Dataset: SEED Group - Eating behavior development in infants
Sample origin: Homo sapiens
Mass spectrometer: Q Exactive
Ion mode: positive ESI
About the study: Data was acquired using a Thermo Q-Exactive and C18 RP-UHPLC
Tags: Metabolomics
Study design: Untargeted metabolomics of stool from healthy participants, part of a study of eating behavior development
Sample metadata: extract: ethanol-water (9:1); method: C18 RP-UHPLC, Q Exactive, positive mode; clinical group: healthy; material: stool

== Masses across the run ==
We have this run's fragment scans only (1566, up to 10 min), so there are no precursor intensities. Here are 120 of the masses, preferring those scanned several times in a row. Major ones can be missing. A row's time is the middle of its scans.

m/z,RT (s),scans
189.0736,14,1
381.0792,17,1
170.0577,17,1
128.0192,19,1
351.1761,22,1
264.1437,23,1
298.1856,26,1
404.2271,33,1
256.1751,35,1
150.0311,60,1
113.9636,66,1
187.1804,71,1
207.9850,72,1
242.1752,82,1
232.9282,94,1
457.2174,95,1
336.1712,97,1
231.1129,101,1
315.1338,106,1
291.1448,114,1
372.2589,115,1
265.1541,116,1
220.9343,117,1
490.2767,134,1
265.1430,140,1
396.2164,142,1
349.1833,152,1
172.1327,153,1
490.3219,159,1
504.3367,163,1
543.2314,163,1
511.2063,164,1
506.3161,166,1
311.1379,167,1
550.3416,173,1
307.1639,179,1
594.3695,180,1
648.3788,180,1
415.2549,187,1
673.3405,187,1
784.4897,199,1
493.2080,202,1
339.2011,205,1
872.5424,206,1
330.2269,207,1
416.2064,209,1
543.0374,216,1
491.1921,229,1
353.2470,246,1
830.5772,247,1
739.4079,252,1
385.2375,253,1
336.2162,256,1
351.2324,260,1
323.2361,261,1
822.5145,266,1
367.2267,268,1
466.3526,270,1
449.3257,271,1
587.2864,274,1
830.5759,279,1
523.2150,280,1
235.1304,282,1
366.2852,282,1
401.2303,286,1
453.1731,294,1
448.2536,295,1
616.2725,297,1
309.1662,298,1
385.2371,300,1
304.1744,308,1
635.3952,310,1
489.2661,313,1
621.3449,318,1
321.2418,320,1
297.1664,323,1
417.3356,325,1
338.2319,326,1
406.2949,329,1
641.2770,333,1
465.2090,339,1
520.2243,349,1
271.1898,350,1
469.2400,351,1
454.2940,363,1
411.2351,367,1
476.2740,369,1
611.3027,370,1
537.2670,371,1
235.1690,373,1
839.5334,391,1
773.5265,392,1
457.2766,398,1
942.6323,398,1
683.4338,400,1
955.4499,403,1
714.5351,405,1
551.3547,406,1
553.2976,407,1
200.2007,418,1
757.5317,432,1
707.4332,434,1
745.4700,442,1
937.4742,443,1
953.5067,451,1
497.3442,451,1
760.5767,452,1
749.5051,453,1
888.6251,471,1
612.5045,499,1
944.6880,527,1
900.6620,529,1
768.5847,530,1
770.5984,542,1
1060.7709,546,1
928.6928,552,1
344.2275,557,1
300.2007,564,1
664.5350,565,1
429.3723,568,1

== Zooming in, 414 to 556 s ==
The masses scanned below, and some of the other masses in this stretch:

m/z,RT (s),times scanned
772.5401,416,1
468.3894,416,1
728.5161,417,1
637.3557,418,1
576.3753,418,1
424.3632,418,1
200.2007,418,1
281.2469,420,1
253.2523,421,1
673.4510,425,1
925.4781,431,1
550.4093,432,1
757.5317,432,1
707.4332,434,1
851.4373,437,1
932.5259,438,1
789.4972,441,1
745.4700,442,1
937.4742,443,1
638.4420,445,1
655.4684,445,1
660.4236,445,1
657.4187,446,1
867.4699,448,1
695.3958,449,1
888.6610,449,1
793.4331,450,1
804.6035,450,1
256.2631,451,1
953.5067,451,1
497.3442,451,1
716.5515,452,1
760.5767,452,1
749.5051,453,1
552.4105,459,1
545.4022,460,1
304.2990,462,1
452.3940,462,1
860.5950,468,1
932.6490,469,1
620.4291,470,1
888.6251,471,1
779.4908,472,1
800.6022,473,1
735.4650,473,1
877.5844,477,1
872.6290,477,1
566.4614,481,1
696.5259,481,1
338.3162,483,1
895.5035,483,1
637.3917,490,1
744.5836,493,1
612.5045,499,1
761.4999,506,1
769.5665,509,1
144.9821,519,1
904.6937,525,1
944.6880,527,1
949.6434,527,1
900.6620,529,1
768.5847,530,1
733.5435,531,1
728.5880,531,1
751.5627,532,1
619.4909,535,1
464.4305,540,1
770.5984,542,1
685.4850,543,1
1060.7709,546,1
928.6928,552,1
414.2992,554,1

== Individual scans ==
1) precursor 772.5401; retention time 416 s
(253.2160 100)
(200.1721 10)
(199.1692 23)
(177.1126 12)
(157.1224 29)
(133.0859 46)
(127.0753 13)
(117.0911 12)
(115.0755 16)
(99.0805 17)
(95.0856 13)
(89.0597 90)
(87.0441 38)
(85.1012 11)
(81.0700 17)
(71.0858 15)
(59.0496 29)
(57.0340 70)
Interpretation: Ion formula probably C38H78NO14+. Another ion of the same compound would help confirm this. Estimated probability 0.72.
Peak assignments: 253.2160 = C16H29O2+ | 199.1692 = C12H23O2+ | 177.1126 = C8H17O4+ | 157.1224 = C9H17O2+ | 127.0753 = C7H11O2+ | 117.0911 = C6H13O2+ | 115.0755 = C6H11O2+ | 99.0805 = C6H11O+ | 95.0856 = C7H11+ | 89.0597 = C4H9O2+ | 87.0441 = C4H7O2+ | 85.1012 = C6H13+ | 81.0700 = C6H9+ | 71.0858 = C5H11+ | 59.0496 = C3H7O+ | 57.0340 = C3H5O+

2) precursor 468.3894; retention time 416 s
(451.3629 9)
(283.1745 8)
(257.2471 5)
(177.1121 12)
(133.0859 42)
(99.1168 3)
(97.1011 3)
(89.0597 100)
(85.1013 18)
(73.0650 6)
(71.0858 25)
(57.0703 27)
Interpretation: [M+NH4]+ of C24H50O7; a weak lead is Hexaethylene glycol monododecyl ether, CCCCCCCCCCCCOCCOCCOCCOCCOCCOCCO or something close to it. Estimated probability 0.57. Likely class: Organooxygen compounds.
Peak assignments: 451.3629 = C24H51O7+ (NH3 lost) | 283.1745 = C12H27O7+ | 257.2471 = C16H33O2+ | 85.1013 = C6H13+ | 73.0650 = C4H9O+ | 71.0858 = C5H11+ | 57.0703 = C4H9+

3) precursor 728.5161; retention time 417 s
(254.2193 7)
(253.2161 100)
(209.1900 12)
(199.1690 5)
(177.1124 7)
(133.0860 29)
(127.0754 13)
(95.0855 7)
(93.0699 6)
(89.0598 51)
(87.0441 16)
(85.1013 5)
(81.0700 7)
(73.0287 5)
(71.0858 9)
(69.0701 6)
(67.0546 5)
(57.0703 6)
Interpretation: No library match. Ranked ion formulas (unconfirmed): C36H74NO13+ 0.47. Low-mass fragments fit 127.0754 C7H11O2+, 95.0855 C7H11+, 93.0699 C7H9+, 89.0598 C4H9O2+, 87.0441 C4H7O2+, 81.0700 C6H9+, 73.0287 C3H5O2+, 71.0858 C5H11+, 69.0701 C5H9+, 67.0546 C5H7+, 57.0703 C4H9+. Often a marker: 89.0598 (polyethylene glycol unit); isomers are possible.

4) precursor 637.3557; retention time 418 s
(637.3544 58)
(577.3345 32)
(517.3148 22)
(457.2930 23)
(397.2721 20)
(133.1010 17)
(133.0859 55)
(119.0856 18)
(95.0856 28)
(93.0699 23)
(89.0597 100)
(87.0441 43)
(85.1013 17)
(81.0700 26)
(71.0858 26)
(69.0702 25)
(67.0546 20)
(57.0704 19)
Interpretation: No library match. Ranked ion formulas (unconfirmed): C34H53O11+ 0.17. Precursor loses C2H4O2 to 577.3345, C6H12O6 to 457.2930. Low-mass fragments fit 119.0856 C9H11+, 95.0856 C7H11+, 93.0699 C7H9+, 89.0597 C4H9O2+, 87.0441 C4H7O2+, 85.1013 C6H13+, 81.0700 C6H9+, 71.0858 C5H11+, 69.0702 C5H9+, 67.0546 C5H7+, 57.0704 C4H9+. Often a marker: 89.0597 (polyethylene glycol unit); isomers are possible.

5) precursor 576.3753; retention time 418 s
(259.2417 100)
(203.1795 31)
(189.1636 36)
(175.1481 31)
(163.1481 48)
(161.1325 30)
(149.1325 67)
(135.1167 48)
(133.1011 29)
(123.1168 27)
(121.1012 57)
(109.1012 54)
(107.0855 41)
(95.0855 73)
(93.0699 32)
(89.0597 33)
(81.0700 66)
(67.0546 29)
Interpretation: Ion C29H54NO10+, likely [M+NH4]+ of C29H50O10; structure open. Estimated probability 0.77.
Peak assignments: 259.2417 = C19H31+ | 203.1795 = C15H23+ | 189.1636 = C14H21+ | 175.1481 = C13H19+ | 163.1481 = C12H19+ | 161.1325 = C12H17+ | 149.1325 = C11H17+ | 135.1167 = C10H15+ | 123.1168 = C9H15+ | 121.1012 = C9H13+ | 109.1012 = C8H13+ | 107.0855 = C8H11+ | 95.0855 = C7H11+ | 93.0699 = C7H9+ | 89.0597 = C4H9O2+ | 81.0700 = C6H9+ | 67.0546 = C5H7+

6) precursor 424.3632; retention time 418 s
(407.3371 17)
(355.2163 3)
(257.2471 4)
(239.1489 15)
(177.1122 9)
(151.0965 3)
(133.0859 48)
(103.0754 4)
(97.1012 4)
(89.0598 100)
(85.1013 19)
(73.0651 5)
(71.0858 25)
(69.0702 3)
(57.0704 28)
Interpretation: [M+NH4]+ of C22H46O6; a weak lead is Laureth-5, CCCCCCCCCCCCOCCOCCOCCOCCOCCO or something close to it. Estimated probability 0.69. Likely class: Organooxygen compounds.
Peak assignments: 407.3371 = C22H47O6+ (NH3 lost) | 239.1489 = C10H23O6+ | 85.1013 = C6H13+ | 73.0651 = C4H9O+ | 71.0858 = C5H11+ | 57.0704 = C4H9+

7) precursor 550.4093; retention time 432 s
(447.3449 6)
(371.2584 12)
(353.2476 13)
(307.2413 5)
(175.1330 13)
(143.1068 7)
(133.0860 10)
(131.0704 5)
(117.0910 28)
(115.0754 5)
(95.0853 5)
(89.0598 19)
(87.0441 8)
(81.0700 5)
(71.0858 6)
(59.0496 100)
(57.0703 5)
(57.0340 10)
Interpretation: Ion formula probably C32H56NO6+. Estimated probability 0.60.
Peak assignments: 447.3449 = C28H47O4+ | 175.1330 = C9H19O3+ | 143.1068 = C8H15O2+ | 131.0704 = C6H11O3+ | 117.0910 = C6H13O2+ | 115.0754 = C6H11O2+ | 95.0853 = C7H11+ | 87.0441 = C4H7O2+ | 81.0700 = C6H9+ | 71.0858 = C5H11+ | 59.0496 = C3H7O+ | 57.0703 = C4H9+ | 57.0340 = C3H5O+

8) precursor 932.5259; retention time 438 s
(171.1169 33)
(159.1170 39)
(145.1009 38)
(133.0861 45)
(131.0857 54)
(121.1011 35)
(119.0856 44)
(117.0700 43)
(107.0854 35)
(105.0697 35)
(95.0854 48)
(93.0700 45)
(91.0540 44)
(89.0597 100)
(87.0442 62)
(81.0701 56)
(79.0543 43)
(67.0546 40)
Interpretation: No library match. Formula: undetermined. Low-mass fragments fit 171.1169 C13H15+, 159.1170 C12H15+, 145.1009 C11H13+, 131.0857 C10H11+, 121.1011 C9H13+, 119.0856 C9H11+, 117.0700 C9H9+, 107.0854 C8H11+, 105.0697 C8H9+, 95.0854 C7H11+, 93.0700 C7H9+, 91.0540 C7H7+, 89.0597 C4H9O2+, 87.0442 C4H7O2+, 81.0701 C6H9+, 79.0543 C6H7+, 67.0546 C5H7+. Often a marker: 91.0540 (benzyl or tropylium), 89.0597 (polyethylene glycol unit); isomers are possible.

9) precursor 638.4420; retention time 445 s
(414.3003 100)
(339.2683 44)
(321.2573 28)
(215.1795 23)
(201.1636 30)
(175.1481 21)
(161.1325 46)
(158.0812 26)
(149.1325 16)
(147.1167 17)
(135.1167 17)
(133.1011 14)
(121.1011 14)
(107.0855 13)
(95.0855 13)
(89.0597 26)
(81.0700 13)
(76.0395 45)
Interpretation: Ion C39H60NO6+, likely [M+H]+ of C39H59NO6; structure open. Estimated probability 0.71.
Possible structures for C39H59NO6 [M+H]+ (probability): CC(C)Cc1ccc(C(C)C(=O)OC2CCC3(C)C(C2)CC(O)C2C3CCC3(C)C(C(C)CCC(=O)NCC(=O)O)CCC23)cc1 (in silico) 0.14 | CC(C)Cc1ccc(C(C)C(=O)OC2CC3CC(O)CCC3(C)C3CCC4(C)C(C(C)CCC(=O)NCC(=O)O)CCC4C23)cc1 (in silico) 0.04 | something else 0.82
Peak assignments: 414.3003 = C26H40NO3+ | 339.2683 = C24H35O+ | 321.2573 = C24H33+ | 215.1795 = C16H23+ | 201.1636 = C15H21+ | 175.1481 = C13H19+ | 161.1325 = C12H17+ | 158.0812 = C7H12NO3+ | 149.1325 = C11H17+ | 147.1167 = C11H15+ | 135.1167 = C10H15+ | 121.1011 = C9H13+ | 107.0855 = C8H11+ | 95.0855 = C7H11+ | 81.0700 = C6H9+ | 76.0395 = C2H6NO2+

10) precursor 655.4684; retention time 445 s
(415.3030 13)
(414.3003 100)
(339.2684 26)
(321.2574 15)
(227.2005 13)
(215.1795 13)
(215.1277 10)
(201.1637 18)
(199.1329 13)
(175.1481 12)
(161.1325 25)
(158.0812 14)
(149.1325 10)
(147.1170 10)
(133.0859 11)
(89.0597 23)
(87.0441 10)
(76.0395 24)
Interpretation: Elutes with scan 9, and the two masses fit one molecule, C39H59NO6, as [M+H]+ there and [M+NH4]+ here. So this ion is probably C39H63N2O6+.
Possible structures for C39H59NO6 [M+NH4]+ (probability): CC(C)Cc1ccc(C(C)C(=O)OC2CCC3(C)C(C2)CC(O)C2C3CCC3(C)C(C(C)CCC(=O)NCC(=O)O)CCC23)cc1 (in silico) 0.10 | CC(C)Cc1ccc(C(C)C(=O)OC2CC3CC(O)CCC3(C)C3CCC4(C)C(C(C)CCC(=O)NCC(=O)O)CCC4C23)cc1 (in silico) 0.04 | something else 0.86
Peak assignments: 414.3003 = C26H40NO3+ | 339.2684 = C24H35O+ | 321.2574 = C24H33+ | 227.2005 = C14H27O2+ | 215.1795 = C16H23+ | 215.1277 = C11H19O4+ | 201.1637 = C15H21+ | 199.1329 = C11H19O3+ | 175.1481 = C13H19+ | 161.1325 = C12H17+ | 158.0812 = C7H12NO3+ | 149.1325 = C11H17+ | 147.1170 = C11H15+ | 87.0441 = C4H7O2+ | 76.0395 = C2H6NO2+

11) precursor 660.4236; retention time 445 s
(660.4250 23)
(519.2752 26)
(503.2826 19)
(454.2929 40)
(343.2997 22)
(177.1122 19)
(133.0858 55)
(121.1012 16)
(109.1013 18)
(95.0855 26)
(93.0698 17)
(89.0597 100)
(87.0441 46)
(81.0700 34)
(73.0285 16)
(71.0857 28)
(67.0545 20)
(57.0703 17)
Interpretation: Elutes with scan 9, and the two masses fit one molecule, C39H59NO6, as [M+H]+ there and [M+Na]+ here. The ion is then C39H59NNaO6+.
Peak assignments: 660.4250 = precursor | 454.2929 = C26H41NNaO4+ | 343.2997 = C24H39O+ | 121.1012 = C9H13+ | 109.1013 = C8H13+ | 95.0855 = C7H11+ | 93.0698 = C7H9+ | 87.0441 = C4H7O2+ | 81.0700 = C6H9+ | 73.0285 = C3H5O2+ | 71.0857 = C5H11+ | 67.0545 = C5H7+ | 57.0703 = C4H9+

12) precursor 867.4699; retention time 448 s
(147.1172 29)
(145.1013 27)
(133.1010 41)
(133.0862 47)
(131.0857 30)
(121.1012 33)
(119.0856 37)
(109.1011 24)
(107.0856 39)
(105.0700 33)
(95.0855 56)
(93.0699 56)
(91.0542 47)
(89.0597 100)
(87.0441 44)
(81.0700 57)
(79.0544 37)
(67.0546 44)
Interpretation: Ion C43H72NaO16+, likely [M+Na]+ of C43H72O16; structure open. Another ion of the same compound would help confirm this. Estimated probability 0.70.
Peak assignments: 147.1172 = C11H15+ | 145.1013 = C11H13+ | 131.0857 = C10H11+ | 121.1012 = C9H13+ | 119.0856 = C9H11+ | 109.1011 = C8H13+ | 107.0856 = C8H11+ | 105.0700 = C8H9+ | 95.0855 = C7H11+ | 93.0699 = C7H9+ | 91.0542 = C7H7+ | 89.0597 = C4H9O2+ | 87.0441 = C4H7O2+ | 81.0700 = C6H9+ | 79.0544 = C6H7+ | 67.0546 = C5H7+

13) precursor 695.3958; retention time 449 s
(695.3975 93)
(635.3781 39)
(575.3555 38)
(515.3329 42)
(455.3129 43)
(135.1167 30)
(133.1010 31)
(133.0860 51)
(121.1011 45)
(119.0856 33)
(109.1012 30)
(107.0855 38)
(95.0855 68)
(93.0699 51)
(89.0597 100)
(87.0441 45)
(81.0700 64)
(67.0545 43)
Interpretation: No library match. Ranked ion formulas (unconfirmed): C32H59N2O14+ 0.20. Precursor loses C6H12O6 to 515.3329. Low-mass fragments fit 135.1167 C10H15+, 121.1011 C9H13+, 119.0856 C9H11+, 109.1012 C8H13+, 107.0855 C8H11+, 95.0855 C7H11+, 93.0699 C7H9+, 89.0597 C4H9O2+, 87.0441 C4H7O2+, 81.0700 C6H9+, 67.0545 C5H7+. Often a marker: 89.0597 (polyethylene glycol unit); isomers are possible.

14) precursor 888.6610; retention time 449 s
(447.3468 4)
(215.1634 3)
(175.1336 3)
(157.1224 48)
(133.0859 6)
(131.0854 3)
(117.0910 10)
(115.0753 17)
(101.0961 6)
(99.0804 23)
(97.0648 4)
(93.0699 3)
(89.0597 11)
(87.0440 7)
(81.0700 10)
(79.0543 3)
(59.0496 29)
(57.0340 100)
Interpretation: Ion formula probably C45H94NO15+. Estimated probability 0.55.
Possible structures for C45H90O15 [M+NH4]+ (probability): C=CCOC(C)COC(C)COC(C)COC(C)COC(C)COC(C)COC(C)COC(C)COC(C)COC(C)COC(C)COC(C)COC(C)COC(C)CO (in silico) 0.10 | something else 0.90
Peak assignments: 447.3468 = C28H47O4+ | 157.1224 = C9H17O2+ | 117.0910 = C6H13O2+ | 115.0753 = C6H11O2+ | 101.0961 = C6H13O+ | 99.0804 = C6H11O+ | 97.0648 = C6H9O+ | 89.0597 = C4H9O2+ | 87.0440 = C4H7O2+ | 81.0700 = C6H9+ | 59.0496 = C3H7O+ | 57.0340 = C3H5O+

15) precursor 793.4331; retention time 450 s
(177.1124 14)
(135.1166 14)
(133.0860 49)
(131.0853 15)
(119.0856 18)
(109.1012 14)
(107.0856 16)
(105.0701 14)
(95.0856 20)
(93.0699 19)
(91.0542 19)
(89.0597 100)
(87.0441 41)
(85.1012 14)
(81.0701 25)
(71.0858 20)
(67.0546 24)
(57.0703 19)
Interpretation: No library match. Formula: undetermined. Low-mass fragments fit 135.1166 C10H15+, 131.0853 C10H11+, 119.0856 C9H11+, 109.1012 C8H13+, 107.0856 C8H11+, 105.0701 C8H9+, 95.0856 C7H11+, 93.0699 C7H9+, 91.0542 C7H7+, 89.0597 C4H9O2+, 87.0441 C4H7O2+, 85.1012 C6H13+, 81.0701 C6H9+, 71.0858 C5H11+, 67.0546 C5H7+, 57.0703 C4H9+. Often a marker: 91.0542 (benzyl or tropylium), 89.0597 (polyethylene glycol unit); isomers are possible.

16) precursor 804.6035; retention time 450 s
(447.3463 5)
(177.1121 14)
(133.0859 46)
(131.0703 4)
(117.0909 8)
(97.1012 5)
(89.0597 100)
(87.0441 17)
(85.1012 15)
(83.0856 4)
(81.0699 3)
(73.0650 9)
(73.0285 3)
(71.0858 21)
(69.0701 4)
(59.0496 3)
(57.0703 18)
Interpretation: [M+NH4]+ of C40H82O14; a weak lead is CCCCCCCCCCCCCCOCCOCCOCCOCCOCCOCCOCCOCCOCCOCCOCCOCCOCCO or something close to it. Estimated probability 0.51. Likely class: Organooxygen compounds.
Peak assignments: 177.1121 = C8H17O4+ | 131.0703 = C6H11O3+ | 117.0909 = C6H13O2+ | 97.1012 = C7H13+ | 89.0597 = C4H9O2+ | 87.0441 = C4H7O2+ | 85.1012 = C6H13+ | 73.0650 = C4H9O+ | 71.0858 = C5H11+ | 57.0703 = C4H9+

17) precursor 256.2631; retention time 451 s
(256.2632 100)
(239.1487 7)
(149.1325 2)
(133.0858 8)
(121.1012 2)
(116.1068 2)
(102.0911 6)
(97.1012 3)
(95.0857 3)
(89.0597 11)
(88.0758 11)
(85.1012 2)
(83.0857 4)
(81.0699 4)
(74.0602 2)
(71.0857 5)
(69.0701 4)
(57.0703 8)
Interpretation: [M+H]+ of C16H33NO; a weak lead is Palmitamide, CCCCCCCCCCCCCCCC(N)=O or something close to it. Estimated probability 0.56. Likely class: Fatty Acyls.
Peak assignments: 256.2632 = precursor | 121.1012 = C9H13+ | 116.1068 = C6H14NO+ | 102.0911 = C5H12NO+ | 97.1012 = C7H13+ | 95.0857 = C7H11+ | 88.0758 = C4H10NO+ | 85.1012 = C6H13+ | 83.0857 = C6H11+ | 81.0699 = C6H9+ | 74.0602 = C3H8NO+ | 71.0857 = C5H11+ | 69.0701 = C5H9+ | 57.0703 = C4H9+

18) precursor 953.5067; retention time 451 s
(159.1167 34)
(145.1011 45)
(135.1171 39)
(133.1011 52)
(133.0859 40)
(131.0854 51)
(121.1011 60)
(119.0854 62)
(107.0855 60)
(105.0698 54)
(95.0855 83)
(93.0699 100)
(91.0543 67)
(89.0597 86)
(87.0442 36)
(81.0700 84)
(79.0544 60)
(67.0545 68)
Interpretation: Ion C47H78NaO18+, likely [M+Na]+ of C47H78O18; structure open. Another ion of the same compound would help confirm this. Estimated probability 0.72.
Peak assignments: 159.1167 = C12H15+ | 145.1011 = C11H13+ | 135.1171 = C10H15+ | 131.0854 = C10H11+ | 121.1011 = C9H13+ | 119.0854 = C9H11+ | 107.0855 = C8H11+ | 105.0698 = C8H9+ | 95.0855 = C7H11+ | 93.0699 = C7H9+ | 91.0543 = C7H7+ | 89.0597 = C4H9O2+ | 87.0442 = C4H7O2+ | 81.0700 = C6H9+ | 79.0544 = C6H7+ | 67.0545 = C5H7+

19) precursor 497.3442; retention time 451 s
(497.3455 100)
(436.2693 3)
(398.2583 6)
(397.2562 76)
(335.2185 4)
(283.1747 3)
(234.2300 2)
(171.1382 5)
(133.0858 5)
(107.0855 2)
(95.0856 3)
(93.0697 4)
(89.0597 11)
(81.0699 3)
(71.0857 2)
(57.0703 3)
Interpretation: Ion formula probably C26H50NaO7+. Another ion of the same compound would help confirm this. Estimated probability 0.68.
Peak assignments: 497.3455 = precursor | 397.2562 = C20H38NaO6+ | 335.2185 = C18H32NaO4+ | 171.1382 = C10H19O2+ | 95.0856 = C7H11+ | 93.0697 = C7H9+ | 57.0703 = C4H9+

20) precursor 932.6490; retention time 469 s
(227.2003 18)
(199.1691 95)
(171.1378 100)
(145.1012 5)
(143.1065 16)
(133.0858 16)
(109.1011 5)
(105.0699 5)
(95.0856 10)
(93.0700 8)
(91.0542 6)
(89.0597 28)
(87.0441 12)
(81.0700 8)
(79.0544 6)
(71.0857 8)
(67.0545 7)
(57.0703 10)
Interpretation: Ion formula probably C46H94NO17+. Estimated probability 0.56.
Possible structures for C46H90O17 [M+NH4]+ (probability): CCCCCCCCCC(=O)OCCOCCOCCOCCOCCOCCOCCOCCOCCOCCOCCOCCOCCOCCOC(=O)CCCCCCC (in silico) 0.08 | CCCCCCCCCC(=O)OCCOCCOCCOCCOCCOCCOCCOCCOCCOCCOCCOCCOCCOCCOC(=O)C(CC)CCCC (in silico) 0.04 | something else 0.88
Peak assignments: 227.2003 = C14H27O2+ | 199.1691 = C12H23O2+ | 171.1378 = C10H19O2+ | 145.1012 = C11H13+ | 143.1065 = C8H15O2+ | 109.1011 = C8H13+ | 105.0699 = C8H9+ | 95.0856 = C7H11+ | 93.0700 = C7H9+ | 91.0542 = C7H7+ | 89.0597 = C4H9O2+ | 87.0441 = C4H7O2+ | 81.0700 = C6H9+ | 79.0544 = C6H7+ | 71.0857 = C5H11+ | 67.0545 = C5H7+ | 57.0703 = C4H9+

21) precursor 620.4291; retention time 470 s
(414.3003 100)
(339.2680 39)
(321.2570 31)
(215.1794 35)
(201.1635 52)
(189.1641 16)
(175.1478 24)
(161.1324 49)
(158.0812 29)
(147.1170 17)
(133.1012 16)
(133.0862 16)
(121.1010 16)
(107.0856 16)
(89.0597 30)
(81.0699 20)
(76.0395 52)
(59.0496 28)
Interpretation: Ion formula probably C39H58NO5+. Estimated probability 0.50.
Peak assignments: 414.3003 = C26H40NO3+ | 339.2680 = C24H35O+ | 321.2570 = C24H33+ | 215.1794 = C16H23+ | 201.1635 = C15H21+ | 189.1641 = C14H21+ | 175.1478 = C13H19+ | 161.1324 = C12H17+ | 158.0812 = C7H12NO3+ | 147.1170 = C11H15+ | 121.1010 = C9H13+ | 107.0856 = C8H11+ | 81.0699 = C6H9+ | 76.0395 = C2H6NO2+ | 59.0496 = C3H7O+

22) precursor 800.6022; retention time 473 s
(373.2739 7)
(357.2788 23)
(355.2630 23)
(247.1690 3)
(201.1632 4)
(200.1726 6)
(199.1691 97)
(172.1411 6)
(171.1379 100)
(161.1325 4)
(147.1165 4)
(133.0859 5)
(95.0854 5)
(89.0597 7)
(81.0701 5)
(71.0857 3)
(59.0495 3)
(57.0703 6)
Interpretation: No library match. Formula: undetermined. Low-mass fragments fit 171.1379 C10H19O2+, 89.0597 C4H9O2+, 81.0701 C6H9+, 57.0703 C4H9+.

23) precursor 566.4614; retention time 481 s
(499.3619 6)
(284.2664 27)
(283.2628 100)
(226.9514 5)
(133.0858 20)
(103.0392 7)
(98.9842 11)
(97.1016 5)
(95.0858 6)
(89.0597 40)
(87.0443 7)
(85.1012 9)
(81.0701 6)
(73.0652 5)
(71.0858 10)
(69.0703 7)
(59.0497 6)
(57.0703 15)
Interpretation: [M+NH4]+ of C30H60O8; a weak lead is CCCCCCCCCCCCCCCC(=O)OCCOCCOCCOCCOCCOCCOCC or something close to it. Estimated probability 0.59.
Peak assignments: 283.2628 = C18H35O2+ | 103.0392 = C4H7O3+ | 97.1016 = C7H13+ | 95.0858 = C7H11+ | 87.0443 = C4H7O2+ | 85.1012 = C6H13+ | 81.0701 = C6H9+ | 73.0652 = C4H9O+ | 71.0858 = C5H11+ | 69.0703 = C5H9+ | 59.0497 = C3H7O+ | 57.0703 = C4H9+

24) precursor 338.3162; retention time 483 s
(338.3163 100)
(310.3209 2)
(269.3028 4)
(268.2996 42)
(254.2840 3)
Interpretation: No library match. Ranked ion formulas (unconfirmed): C20H40N3O+ 0.83. The first would be C20H39N3O as [M+H]+. If C20H40N3O+: assigned ions: 310.3209 C19H40N3+, 268.2996 C18H38N+, 254.2840 C17H36N+.

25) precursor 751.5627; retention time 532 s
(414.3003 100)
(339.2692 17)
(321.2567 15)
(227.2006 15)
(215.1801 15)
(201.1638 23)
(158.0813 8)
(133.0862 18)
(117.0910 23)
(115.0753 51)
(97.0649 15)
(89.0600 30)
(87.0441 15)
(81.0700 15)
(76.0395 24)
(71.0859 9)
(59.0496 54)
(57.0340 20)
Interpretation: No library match. Formula: undetermined. Low-mass fragments fit 158.0813 C7H12NO3+, 117.0910 C6H13O2+, 115.0753 C6H11O2+, 97.0649 C6H9O+, 89.0600 C4H9O2+, 87.0441 C4H7O2+, 81.0700 C6H9+, 76.0395 C2H6NO2+, 71.0859 C5H11+, 59.0496 C3H7O+, 57.0340 C3H5O+. Often a marker: 89.0600 (polyethylene glycol unit); isomers are possible.

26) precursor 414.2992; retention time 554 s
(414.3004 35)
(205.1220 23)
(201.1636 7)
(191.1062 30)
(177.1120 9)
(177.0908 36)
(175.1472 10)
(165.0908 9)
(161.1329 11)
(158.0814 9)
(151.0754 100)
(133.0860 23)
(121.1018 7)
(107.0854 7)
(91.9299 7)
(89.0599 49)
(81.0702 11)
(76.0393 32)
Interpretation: Ion formula probably C26H40NO3+. Estimated probability 0.78.
Peak assignments: 414.3004 = precursor | 205.1220 = C13H17O2+ | 201.1636 = C15H21+ | 191.1062 = C12H15O2+ | 177.0908 = C11H13O2+ | 175.1472 = C13H19+ | 165.0908 = C10H13O2+ | 161.1329 = C12H17+ | 158.0814 = C7H12NO3+ | 151.0754 = C9H11O2+ | 121.1018 = C9H13+ | 107.0854 = C8H11+ | 81.0702 = C6H9+ | 76.0393 = C2H6NO2+

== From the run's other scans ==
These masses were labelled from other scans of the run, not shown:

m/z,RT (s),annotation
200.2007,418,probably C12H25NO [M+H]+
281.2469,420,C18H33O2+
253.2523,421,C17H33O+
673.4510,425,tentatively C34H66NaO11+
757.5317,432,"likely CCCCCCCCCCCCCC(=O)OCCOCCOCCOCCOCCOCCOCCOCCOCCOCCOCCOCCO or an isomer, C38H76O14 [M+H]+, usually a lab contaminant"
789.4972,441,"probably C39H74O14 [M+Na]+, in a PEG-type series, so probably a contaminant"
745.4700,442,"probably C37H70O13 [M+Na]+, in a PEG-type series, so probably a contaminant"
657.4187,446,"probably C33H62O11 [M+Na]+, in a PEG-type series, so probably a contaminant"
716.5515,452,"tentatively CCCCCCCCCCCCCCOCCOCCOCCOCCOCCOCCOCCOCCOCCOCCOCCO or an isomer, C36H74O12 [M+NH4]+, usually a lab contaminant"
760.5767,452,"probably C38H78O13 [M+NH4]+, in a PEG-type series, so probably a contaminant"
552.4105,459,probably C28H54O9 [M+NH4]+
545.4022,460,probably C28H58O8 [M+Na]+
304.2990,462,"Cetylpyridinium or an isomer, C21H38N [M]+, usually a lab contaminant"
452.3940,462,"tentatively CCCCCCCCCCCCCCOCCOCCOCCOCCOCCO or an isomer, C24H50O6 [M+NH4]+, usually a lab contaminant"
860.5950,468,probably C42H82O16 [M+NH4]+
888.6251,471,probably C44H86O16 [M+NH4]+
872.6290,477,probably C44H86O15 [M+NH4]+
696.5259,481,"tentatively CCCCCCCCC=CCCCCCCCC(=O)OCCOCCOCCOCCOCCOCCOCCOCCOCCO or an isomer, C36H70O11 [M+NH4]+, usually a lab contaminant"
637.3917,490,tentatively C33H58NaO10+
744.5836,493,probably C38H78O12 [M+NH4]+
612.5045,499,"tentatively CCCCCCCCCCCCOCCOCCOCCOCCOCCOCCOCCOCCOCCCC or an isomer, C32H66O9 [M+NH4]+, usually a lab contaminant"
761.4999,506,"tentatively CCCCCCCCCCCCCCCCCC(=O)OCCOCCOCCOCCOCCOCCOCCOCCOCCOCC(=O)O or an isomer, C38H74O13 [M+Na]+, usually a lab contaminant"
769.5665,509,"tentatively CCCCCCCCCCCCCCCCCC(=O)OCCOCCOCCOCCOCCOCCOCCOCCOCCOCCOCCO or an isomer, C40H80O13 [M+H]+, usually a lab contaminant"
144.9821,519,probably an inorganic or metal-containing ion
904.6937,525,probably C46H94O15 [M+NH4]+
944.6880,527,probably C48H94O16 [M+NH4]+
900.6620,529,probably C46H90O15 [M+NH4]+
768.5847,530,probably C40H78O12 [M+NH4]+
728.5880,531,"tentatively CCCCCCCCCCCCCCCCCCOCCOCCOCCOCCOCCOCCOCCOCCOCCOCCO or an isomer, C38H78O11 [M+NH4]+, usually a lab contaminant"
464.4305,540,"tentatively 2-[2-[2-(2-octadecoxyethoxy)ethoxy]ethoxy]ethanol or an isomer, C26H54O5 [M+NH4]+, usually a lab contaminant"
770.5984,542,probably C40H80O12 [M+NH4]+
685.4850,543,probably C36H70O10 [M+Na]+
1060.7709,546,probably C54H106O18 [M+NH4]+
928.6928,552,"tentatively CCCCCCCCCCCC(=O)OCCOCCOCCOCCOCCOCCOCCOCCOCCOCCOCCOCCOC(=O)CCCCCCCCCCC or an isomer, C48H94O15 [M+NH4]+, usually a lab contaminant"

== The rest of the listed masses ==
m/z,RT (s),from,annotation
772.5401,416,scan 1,tentatively C38H78NO14+
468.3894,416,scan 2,"tentatively Hexaethylene glycol monododecyl ether or an isomer, C24H50O7 [M+NH4]+, usually a lab contaminant"
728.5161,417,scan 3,unknown
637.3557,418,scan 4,unknown
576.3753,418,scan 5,probably C29H50O10 [M+NH4]+
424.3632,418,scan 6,"tentatively Laureth-5 or an isomer, C22H46O6 [M+NH4]+, usually a lab contaminant"
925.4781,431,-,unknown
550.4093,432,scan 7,tentatively C32H56NO6+
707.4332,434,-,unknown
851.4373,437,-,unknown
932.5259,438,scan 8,unknown
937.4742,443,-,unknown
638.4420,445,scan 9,probably C39H59NO6 [M+H]+
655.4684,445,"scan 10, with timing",probably [M+NH4]+ of the molecule that gives 638.4420 (C39H59NO6)
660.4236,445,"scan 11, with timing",probably [M+Na]+ of the molecule that gives 638.4420 (C39H59NO6)
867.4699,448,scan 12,probably C43H72O16 [M+Na]+
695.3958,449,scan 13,unknown
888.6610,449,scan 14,tentatively C45H94NO15+
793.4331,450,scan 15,unknown
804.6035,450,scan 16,"tentatively CCCCCCCCCCCCCCOCCOCCOCCOCCOCCOCCOCCOCCOCCOCCOCCOCCOCCO or an isomer, C40H82O14 [M+NH4]+, usually a lab contaminant"
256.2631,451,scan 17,"tentatively Palmitamide or an isomer, C16H33NO [M+H]+, usually a lab contaminant"
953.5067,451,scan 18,probably C47H78O18 [M+Na]+
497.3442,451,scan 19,tentatively C26H50NaO7+
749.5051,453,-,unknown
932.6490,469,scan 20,tentatively C46H94NO17+
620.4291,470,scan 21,tentatively C39H58NO5+
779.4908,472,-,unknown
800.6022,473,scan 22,unknown
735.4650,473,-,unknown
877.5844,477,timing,probably [M+Na]+ of the molecule that gives 872.6290 (C44H86O15)
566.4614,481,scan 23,"tentatively CCCCCCCCCCCCCCCC(=O)OCCOCCOCCOCCOCCOCCOCC or an isomer, C30H60O8 [M+NH4]+, usually a lab contaminant"
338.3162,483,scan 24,unknown
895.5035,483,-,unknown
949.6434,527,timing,probably [M+Na]+ of the molecule that gives 944.6880 (C48H94O16)
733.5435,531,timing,"probably [M+Na]+ of the molecule that gives 728.5880 (C38H78O11), usually a lab contaminant"
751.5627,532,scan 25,unknown
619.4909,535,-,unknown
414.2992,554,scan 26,tentatively C26H40NO3+

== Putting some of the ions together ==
- At 445 s, 3 masses probably come from one molecule, C39H59NO6: 638.4420 [M+H]+, 660.4236 [M+Na]+ and 655.4684 [M+NH4]+.
- At 477 s, 2 masses probably come from one molecule, C44H86O15: 872.6290 [M+NH4]+ and 877.5844 [M+Na]+.
- At 527 s, 2 masses probably come from one molecule, C48H94O16: 944.6880 [M+NH4]+ and 949.6434 [M+Na]+.
- At 531 s, 2 masses probably come from one molecule, tentatively CCCCCCCCCCCCCCCCCCOCCOCCOCCOCCOCCOCCOCCOCCOCCOCCO or an isomer (C38H78O11), usually a lab contaminant: 728.5880 [M+NH4]+ and 733.5435 [M+Na]+.